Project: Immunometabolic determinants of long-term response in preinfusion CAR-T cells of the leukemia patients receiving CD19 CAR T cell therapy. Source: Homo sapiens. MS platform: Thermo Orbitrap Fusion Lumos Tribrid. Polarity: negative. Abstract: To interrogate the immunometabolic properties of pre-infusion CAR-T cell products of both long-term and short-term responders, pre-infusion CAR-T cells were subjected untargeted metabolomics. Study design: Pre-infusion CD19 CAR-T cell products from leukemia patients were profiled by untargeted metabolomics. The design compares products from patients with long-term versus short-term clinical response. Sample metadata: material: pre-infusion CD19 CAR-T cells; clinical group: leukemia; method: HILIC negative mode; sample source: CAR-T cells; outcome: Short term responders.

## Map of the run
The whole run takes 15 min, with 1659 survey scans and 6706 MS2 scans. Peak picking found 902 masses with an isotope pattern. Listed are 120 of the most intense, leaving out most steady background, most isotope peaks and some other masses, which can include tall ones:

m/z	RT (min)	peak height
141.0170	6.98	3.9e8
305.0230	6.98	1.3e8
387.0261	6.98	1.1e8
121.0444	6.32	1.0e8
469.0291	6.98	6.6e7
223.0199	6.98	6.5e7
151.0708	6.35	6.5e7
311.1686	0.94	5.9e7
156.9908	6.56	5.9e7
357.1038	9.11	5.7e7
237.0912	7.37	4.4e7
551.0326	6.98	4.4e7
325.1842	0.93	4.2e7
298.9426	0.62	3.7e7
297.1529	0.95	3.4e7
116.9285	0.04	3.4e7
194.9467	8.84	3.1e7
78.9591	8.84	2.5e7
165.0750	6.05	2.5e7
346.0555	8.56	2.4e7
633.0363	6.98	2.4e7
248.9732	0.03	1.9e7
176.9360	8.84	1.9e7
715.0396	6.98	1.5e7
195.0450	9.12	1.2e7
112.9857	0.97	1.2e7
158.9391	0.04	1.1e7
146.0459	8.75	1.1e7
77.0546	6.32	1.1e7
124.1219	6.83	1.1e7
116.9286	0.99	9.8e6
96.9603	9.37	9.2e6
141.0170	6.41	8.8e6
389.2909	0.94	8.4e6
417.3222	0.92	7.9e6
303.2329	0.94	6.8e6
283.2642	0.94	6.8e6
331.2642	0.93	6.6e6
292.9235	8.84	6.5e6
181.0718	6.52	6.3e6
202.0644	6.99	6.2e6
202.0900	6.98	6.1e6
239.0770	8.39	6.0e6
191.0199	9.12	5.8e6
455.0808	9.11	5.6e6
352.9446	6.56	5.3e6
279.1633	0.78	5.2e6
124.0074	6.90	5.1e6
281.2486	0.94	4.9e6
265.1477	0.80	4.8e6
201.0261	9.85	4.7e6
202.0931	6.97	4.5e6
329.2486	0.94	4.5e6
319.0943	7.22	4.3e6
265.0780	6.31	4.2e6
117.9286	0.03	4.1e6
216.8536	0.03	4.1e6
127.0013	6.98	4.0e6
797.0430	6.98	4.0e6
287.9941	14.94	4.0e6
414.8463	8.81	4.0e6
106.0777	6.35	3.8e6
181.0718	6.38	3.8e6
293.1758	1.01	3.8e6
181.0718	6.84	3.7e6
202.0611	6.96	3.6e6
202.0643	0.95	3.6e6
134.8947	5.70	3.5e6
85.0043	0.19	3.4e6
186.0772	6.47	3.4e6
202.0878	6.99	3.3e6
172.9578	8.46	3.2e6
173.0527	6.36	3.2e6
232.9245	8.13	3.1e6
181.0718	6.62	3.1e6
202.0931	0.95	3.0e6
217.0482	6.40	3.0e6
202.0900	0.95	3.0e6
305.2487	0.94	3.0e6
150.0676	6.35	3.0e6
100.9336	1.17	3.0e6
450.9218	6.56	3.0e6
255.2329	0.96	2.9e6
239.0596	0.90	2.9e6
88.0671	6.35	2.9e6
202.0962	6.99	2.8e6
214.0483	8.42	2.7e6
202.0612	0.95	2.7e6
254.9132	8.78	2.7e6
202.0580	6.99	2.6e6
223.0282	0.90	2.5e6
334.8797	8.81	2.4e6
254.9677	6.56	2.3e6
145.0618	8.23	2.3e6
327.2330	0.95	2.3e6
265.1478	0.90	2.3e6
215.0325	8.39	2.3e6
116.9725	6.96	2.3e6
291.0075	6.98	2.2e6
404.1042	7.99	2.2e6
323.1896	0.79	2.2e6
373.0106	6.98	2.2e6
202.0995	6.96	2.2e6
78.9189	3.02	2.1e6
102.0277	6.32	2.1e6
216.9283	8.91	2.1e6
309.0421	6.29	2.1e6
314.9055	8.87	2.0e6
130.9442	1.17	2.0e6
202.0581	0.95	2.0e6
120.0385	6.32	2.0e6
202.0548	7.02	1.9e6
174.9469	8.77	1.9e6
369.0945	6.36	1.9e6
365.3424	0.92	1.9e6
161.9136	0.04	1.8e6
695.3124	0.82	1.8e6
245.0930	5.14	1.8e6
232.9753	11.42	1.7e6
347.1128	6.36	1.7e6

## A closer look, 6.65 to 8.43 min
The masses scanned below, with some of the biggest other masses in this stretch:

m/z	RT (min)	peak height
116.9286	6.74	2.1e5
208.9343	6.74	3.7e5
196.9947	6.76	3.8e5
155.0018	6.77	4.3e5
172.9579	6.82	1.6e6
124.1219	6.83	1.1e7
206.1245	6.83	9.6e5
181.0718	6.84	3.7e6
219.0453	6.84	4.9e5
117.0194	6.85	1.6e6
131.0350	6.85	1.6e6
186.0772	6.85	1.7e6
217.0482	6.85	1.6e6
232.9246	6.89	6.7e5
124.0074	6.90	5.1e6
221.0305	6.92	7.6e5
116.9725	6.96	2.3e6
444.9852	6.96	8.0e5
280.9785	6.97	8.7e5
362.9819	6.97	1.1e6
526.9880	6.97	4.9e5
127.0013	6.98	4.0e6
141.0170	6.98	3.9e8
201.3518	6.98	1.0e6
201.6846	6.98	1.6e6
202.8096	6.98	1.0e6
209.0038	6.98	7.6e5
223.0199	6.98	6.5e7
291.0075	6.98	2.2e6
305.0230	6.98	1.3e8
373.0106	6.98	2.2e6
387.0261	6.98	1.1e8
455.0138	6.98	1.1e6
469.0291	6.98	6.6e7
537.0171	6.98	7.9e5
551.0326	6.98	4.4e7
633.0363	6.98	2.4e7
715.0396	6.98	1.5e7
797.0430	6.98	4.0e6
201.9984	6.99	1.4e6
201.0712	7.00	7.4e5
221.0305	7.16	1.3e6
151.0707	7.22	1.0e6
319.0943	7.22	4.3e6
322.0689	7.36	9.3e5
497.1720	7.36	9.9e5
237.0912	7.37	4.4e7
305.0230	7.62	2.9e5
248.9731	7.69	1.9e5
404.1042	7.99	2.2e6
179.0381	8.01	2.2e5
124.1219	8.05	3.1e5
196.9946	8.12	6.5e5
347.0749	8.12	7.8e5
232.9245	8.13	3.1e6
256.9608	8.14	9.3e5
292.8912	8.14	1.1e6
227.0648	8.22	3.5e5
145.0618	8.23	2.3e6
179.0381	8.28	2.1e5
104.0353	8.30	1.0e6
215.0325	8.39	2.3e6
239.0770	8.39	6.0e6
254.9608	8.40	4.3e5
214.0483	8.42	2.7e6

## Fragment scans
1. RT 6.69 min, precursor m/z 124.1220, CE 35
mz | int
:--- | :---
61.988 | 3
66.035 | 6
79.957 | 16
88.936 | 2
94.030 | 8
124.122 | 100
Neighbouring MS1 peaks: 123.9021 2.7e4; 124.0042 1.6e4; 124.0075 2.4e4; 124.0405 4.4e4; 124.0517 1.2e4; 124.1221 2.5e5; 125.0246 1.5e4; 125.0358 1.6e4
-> No confident match or formula.

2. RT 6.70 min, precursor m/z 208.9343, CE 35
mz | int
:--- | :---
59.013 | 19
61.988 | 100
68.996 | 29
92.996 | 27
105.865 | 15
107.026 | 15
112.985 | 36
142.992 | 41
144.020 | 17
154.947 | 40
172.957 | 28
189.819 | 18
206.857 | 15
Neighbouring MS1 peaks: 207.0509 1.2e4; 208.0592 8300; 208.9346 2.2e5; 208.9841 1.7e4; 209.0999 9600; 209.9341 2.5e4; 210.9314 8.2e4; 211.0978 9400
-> Mass differences fit HCl to 172.957.

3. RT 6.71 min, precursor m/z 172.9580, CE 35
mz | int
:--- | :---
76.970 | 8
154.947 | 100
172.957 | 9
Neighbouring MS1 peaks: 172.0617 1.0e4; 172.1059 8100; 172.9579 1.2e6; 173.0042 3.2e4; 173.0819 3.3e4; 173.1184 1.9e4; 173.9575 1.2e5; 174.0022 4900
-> Reads as inorganic or metal-containing ion.

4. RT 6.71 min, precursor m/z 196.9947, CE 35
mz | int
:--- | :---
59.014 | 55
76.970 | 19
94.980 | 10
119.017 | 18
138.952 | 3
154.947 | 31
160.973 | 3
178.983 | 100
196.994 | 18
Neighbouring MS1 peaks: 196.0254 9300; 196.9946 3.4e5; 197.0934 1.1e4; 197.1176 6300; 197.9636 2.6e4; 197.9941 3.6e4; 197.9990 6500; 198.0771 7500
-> Candidate ion formulas, none certain: C5H9O4S2-, score 0.89. If right, neutral C5H10O4S2, [M-H]-. Under C5H9O4S2-: assigned product ions: 178.983 C5H7O3S2-, 154.947 C2H3O4S2-, 119.017 C4H7O2S-, 94.980 CH3O3S-, 76.970 CHO2S-, 59.014 C2H3O2-. Mass differences fit H2O to 178.983, C3H6 to 154.947.

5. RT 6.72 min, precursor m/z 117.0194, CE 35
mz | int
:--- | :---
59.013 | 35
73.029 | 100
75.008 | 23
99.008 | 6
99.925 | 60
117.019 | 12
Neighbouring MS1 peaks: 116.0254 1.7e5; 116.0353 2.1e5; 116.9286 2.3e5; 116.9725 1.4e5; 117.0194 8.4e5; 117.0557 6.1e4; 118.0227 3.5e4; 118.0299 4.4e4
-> [M-H]- of C4H6O4; best candidate, uncertain: Succinic acid, O=C(O)CCC(=O)O.
Possible structures for C4H6O4 [M-H]- (probability):
Succinic acid, O=C(O)CCC(=O)O (0.63)
other (0.37)
Fragment ions:
59.013: C2H3O2- loss of C2H2O2
73.029: C3H5O2- loss of CO2
75.008: C2H3O3- loss of C2H2O
99.008: C4H3O3- loss of H2O
117.019: C4H5O4- (precursor)

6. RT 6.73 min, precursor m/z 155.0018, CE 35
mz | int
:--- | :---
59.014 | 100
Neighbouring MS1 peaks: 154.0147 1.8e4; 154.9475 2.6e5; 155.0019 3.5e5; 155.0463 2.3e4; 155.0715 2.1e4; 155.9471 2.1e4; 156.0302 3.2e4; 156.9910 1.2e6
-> Best ion formula, uncertain: C3H7O5S-. A better scan would help confirm this.
Fragment ions:
59.014: C2H3O2- loss of CH4O3S

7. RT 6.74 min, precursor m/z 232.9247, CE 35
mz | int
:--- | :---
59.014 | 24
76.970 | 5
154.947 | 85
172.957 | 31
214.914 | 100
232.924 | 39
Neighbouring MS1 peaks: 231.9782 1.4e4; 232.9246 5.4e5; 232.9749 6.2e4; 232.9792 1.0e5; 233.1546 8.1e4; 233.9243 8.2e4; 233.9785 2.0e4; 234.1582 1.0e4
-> Reads as inorganic or metal-containing ion.

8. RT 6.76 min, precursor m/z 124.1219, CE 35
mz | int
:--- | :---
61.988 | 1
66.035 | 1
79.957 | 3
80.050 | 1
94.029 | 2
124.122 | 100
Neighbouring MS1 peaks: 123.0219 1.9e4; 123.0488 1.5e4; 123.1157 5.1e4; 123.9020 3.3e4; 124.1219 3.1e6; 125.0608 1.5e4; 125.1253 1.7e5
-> Reads as inorganic or metal-containing ion. A better scan would help confirm this.

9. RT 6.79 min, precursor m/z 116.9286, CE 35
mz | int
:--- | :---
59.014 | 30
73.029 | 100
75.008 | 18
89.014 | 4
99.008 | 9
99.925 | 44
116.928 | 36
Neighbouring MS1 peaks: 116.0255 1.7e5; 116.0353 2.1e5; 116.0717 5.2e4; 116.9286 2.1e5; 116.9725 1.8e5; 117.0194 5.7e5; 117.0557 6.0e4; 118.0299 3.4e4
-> Unknown. The spectrum may be mixed.

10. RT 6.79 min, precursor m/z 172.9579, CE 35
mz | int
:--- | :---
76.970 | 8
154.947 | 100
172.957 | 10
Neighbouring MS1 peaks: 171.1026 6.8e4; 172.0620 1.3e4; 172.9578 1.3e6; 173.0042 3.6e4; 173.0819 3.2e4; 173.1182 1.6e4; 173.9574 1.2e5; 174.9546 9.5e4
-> Reads as inorganic or metal-containing ion.

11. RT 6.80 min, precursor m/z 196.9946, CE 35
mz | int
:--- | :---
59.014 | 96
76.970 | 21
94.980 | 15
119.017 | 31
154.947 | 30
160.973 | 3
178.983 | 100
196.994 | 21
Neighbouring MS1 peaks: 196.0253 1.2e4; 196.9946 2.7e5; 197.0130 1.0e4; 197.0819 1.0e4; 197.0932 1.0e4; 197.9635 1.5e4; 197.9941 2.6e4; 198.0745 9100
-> Candidate ion formulas, none certain: C5H9O4S2-, score 0.84. If right, neutral C5H10O4S2, [M-H]-. Under C5H9O4S2-: fragments: 178.983 C5H7O3S2-, 154.947 C2H3O4S2-, 119.017 C4H7O2S-, 94.980 CH3O3S-, 76.970 CHO2S-, 59.014 C2H3O2-. Mass differences fit H2O to 178.983, C3H6 to 154.947.

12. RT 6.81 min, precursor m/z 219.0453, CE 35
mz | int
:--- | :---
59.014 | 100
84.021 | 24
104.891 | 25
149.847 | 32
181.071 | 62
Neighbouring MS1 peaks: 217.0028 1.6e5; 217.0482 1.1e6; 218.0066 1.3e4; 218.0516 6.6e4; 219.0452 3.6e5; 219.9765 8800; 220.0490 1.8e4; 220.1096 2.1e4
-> [M+Cl]- of C6H14O6; probably Mannitol, OCC(O)C(O)C(O)C(O)CO or a near isomer. What was isolated is the M+2 isotope of that ion.

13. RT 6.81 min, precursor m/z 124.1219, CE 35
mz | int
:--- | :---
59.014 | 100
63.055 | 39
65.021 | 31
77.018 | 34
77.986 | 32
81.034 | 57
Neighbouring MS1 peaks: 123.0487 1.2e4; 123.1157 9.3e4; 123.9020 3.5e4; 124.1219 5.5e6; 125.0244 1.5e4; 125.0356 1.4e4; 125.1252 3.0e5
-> Reads as inorganic or metal-containing ion. A better scan would help confirm this.

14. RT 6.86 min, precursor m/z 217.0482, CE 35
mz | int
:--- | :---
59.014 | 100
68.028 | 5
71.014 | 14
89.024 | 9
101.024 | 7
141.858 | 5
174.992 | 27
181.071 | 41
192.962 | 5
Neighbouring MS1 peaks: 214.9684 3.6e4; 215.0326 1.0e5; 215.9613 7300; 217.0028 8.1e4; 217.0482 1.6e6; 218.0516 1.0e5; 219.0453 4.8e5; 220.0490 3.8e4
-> [M+Cl]- of C6H14O6; probably Mannitol, OCC(O)C(O)C(O)C(O)CO or a near isomer. Class: Organooxygen compounds.
Fragment ions:
59.014: C2H3O2-
71.014: C3H3O2-
89.024: C3H5O3-
101.024: C4H5O3-
181.071: C6H13O6- loss of HCl

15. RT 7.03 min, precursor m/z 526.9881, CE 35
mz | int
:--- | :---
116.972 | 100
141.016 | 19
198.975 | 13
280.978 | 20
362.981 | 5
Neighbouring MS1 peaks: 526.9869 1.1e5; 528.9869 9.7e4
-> Reads as inorganic or metal-containing ion.

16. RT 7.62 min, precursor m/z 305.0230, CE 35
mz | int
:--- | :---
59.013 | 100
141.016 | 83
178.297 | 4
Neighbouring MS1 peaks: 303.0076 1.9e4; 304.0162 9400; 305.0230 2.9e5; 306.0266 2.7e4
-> Reads as salt cluster ion (C8H12O8Na3-).

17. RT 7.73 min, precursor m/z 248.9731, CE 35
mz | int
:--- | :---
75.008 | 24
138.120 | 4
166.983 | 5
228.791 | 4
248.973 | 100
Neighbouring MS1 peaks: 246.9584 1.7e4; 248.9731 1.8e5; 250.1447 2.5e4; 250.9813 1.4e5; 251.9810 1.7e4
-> Best ion formula, uncertain: C9H7Cl2O4-. A better scan would help confirm this.
Fragment ions:
75.008: C2H3O3-
248.973: C9H7Cl2O4- (precursor)

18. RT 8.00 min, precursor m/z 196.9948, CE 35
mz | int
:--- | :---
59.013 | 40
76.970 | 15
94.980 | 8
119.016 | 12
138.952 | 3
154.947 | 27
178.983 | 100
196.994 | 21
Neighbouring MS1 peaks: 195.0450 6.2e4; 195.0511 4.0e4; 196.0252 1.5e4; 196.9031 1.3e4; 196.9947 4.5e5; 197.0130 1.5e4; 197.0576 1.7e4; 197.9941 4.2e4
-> Reads as inorganic or metal-containing ion. A better scan would help confirm this.

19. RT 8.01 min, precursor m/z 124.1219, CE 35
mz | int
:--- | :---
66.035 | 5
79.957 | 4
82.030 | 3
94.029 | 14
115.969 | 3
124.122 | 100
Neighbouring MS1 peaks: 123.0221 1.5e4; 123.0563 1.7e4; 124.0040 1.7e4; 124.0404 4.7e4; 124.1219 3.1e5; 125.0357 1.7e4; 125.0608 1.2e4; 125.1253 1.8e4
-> Unknown.

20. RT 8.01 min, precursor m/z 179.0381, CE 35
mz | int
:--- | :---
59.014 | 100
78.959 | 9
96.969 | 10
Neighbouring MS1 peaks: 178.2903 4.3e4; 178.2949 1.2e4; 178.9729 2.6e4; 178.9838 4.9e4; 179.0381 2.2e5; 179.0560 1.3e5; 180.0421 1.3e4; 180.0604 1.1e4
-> Best ion formula, uncertain: C6H11O4S-. The spectrum may be mixed.
Fragment ions:
59.014: C2H3O2-

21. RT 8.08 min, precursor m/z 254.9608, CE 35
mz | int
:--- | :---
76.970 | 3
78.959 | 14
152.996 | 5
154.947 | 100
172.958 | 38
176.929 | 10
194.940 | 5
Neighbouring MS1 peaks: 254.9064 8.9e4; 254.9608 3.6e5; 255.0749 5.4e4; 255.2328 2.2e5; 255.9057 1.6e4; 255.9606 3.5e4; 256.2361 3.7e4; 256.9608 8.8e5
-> Reads as inorganic or metal-containing ion. The spectrum may be mixed.

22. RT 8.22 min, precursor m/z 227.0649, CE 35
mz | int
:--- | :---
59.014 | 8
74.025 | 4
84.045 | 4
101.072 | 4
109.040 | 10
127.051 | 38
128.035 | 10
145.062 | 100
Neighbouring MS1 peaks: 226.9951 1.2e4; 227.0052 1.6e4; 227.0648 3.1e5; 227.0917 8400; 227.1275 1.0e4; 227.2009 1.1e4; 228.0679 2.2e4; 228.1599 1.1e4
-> Low-mass fragments fit 145.062 C5H9N2O3-, 128.035 C5H6NO3-, 127.051 C5H7N2O2-, 59.014 C2H3O2-.

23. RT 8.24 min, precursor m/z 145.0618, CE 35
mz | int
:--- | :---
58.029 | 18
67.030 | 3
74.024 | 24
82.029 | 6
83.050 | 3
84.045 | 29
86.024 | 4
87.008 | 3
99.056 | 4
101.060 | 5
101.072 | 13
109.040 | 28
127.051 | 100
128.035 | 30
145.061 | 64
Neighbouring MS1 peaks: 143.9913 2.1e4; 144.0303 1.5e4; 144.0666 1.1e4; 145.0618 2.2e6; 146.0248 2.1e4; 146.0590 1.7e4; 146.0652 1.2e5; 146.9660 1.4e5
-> Level 2: Glutamine | C5H10N2O3 | [M-H]- | N=C(O)CCC(N)C(=O)O Ambiguous: Ala-gly (CC(N)C(=O)NCC(=O)O) fits too. Class: Organic acids and derivatives / Carboxylic acids and derivatives.
Fragment ions:
58.029: C2H4NO- loss of C3H5NO2
67.030: C3H3N2- loss of C2H6O3
74.024: C2H4NO2- loss of C3H5NO
82.029: C4H4NO- loss of CH5NO2
84.045: C4H6NO- loss of CH3NO2
86.024: C3H4NO2- loss of C2H5NO
101.072: C4H9N2O- loss of CO2
109.040: C5H5N2O- loss of 2 H2O
127.051: C5H7N2O2- loss of H2O
128.035: C5H6NO3- loss of NH3
145.061: C5H9N2O3- (precursor)

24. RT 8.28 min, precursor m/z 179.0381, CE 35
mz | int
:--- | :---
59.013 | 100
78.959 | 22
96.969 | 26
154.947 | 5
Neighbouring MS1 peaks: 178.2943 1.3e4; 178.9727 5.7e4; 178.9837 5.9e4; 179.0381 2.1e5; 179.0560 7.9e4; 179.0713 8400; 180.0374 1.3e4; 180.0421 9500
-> Candidate ion formulas, none certain: C6H11O4S-, score 0.63. If right, neutral C6H12O4S, [M-H]-. Low-mass fragments fit 59.013 C2H3O2-. The spectrum may be mixed.

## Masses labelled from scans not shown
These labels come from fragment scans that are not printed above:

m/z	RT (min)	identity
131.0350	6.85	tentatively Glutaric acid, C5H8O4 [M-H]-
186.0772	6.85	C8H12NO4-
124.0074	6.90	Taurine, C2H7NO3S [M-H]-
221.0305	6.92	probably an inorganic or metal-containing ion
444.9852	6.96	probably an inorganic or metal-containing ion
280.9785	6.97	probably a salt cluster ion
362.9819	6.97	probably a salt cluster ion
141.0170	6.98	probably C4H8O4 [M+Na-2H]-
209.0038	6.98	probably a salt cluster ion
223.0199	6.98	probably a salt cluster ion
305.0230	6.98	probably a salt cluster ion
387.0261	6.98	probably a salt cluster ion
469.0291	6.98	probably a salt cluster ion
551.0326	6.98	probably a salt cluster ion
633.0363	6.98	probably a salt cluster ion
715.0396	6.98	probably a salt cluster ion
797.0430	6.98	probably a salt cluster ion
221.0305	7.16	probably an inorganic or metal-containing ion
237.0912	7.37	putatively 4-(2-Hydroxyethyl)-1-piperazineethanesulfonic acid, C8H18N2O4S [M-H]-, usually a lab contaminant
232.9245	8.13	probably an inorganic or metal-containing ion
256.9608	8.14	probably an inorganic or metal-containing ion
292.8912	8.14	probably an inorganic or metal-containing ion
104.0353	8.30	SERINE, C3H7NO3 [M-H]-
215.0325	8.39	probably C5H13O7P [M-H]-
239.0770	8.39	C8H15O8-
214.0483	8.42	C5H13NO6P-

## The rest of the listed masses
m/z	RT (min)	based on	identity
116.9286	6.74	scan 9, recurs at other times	unknown (perhaps background, or a peak's tail)
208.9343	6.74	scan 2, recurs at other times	unknown (perhaps background, or a peak's tail)
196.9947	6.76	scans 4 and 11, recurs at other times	unknown (perhaps background, or a peak's tail)
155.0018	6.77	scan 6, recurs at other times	tentatively C3H7O5S- (perhaps background, or a peak's tail)
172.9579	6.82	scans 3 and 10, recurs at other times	probably an inorganic or metal-containing ion (perhaps background, or a peak's tail)
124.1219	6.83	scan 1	unknown
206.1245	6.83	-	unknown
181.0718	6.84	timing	probably [M-H]- of the molecule that gives 217.0482 (likely Mannitol or an isomer)
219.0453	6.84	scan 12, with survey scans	probably an isotope peak of 217.0482
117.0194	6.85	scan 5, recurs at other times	tentatively Succinic acid, C4H6O4 [M-H]- (perhaps background, or a peak's tail)
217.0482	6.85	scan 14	likely Mannitol or an isomer, C6H14O6 [M+Cl]-
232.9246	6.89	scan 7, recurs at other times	probably an inorganic or metal-containing ion (perhaps background, or a peak's tail)
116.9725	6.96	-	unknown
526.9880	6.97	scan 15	probably an inorganic or metal-containing ion
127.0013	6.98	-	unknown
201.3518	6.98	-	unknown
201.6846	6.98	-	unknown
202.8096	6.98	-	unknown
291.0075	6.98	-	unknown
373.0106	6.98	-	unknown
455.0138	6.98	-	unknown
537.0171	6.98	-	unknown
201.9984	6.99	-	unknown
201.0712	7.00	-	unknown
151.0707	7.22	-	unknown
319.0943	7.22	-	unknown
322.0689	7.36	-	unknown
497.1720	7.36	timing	probably [2M+Na-2H]- of the molecule that gives 237.0912 (C8H18N2O4S), usually a lab contaminant
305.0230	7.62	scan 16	probably a salt cluster ion
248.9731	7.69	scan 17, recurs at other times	tentatively C9H7Cl2O4- (perhaps background, or a peak's tail)
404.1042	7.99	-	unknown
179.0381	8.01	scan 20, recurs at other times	tentatively C6H11O4S- (the spectrum may be mixed) (perhaps background, or a peak's tail)
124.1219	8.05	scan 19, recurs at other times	unknown (perhaps background, or a peak's tail)
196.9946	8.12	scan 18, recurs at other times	probably an inorganic or metal-containing ion (perhaps background, or a peak's tail)
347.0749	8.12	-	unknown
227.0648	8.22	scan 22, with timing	probably [M-H+CH3COONa]- of the molecule that gives 145.0618 (putatively Glutamine or an isomer)
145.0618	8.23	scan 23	putatively Glutamine or an isomer, C5H10N2O3 [M-H]-
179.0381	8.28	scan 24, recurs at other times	unknown (perhaps background, or a peak's tail)
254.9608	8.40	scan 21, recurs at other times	probably an inorganic or metal-containing ion (perhaps background, or a peak's tail)

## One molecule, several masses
- At 6.85 min, 2 masses probably come from one molecule, likely Mannitol or an isomer (C6H14O6): 217.0482 [M+Cl]- and 181.0718 [M-H]-.
- At 7.37 min, 2 masses probably come from one molecule, putatively 4-(2-Hydroxyethyl)-1-piperazineethanesulfonic acid (C8H18N2O4S), usually a lab contaminant: 237.0912 [M-H]- and 497.1720 [2M+Na-2H]-.
- At 8.23 min, 2 masses probably come from one molecule, putatively Glutamine or an isomer (C5H10N2O3): 145.0618 [M-H]- and 227.0648 [M-H+CH3COONa]-.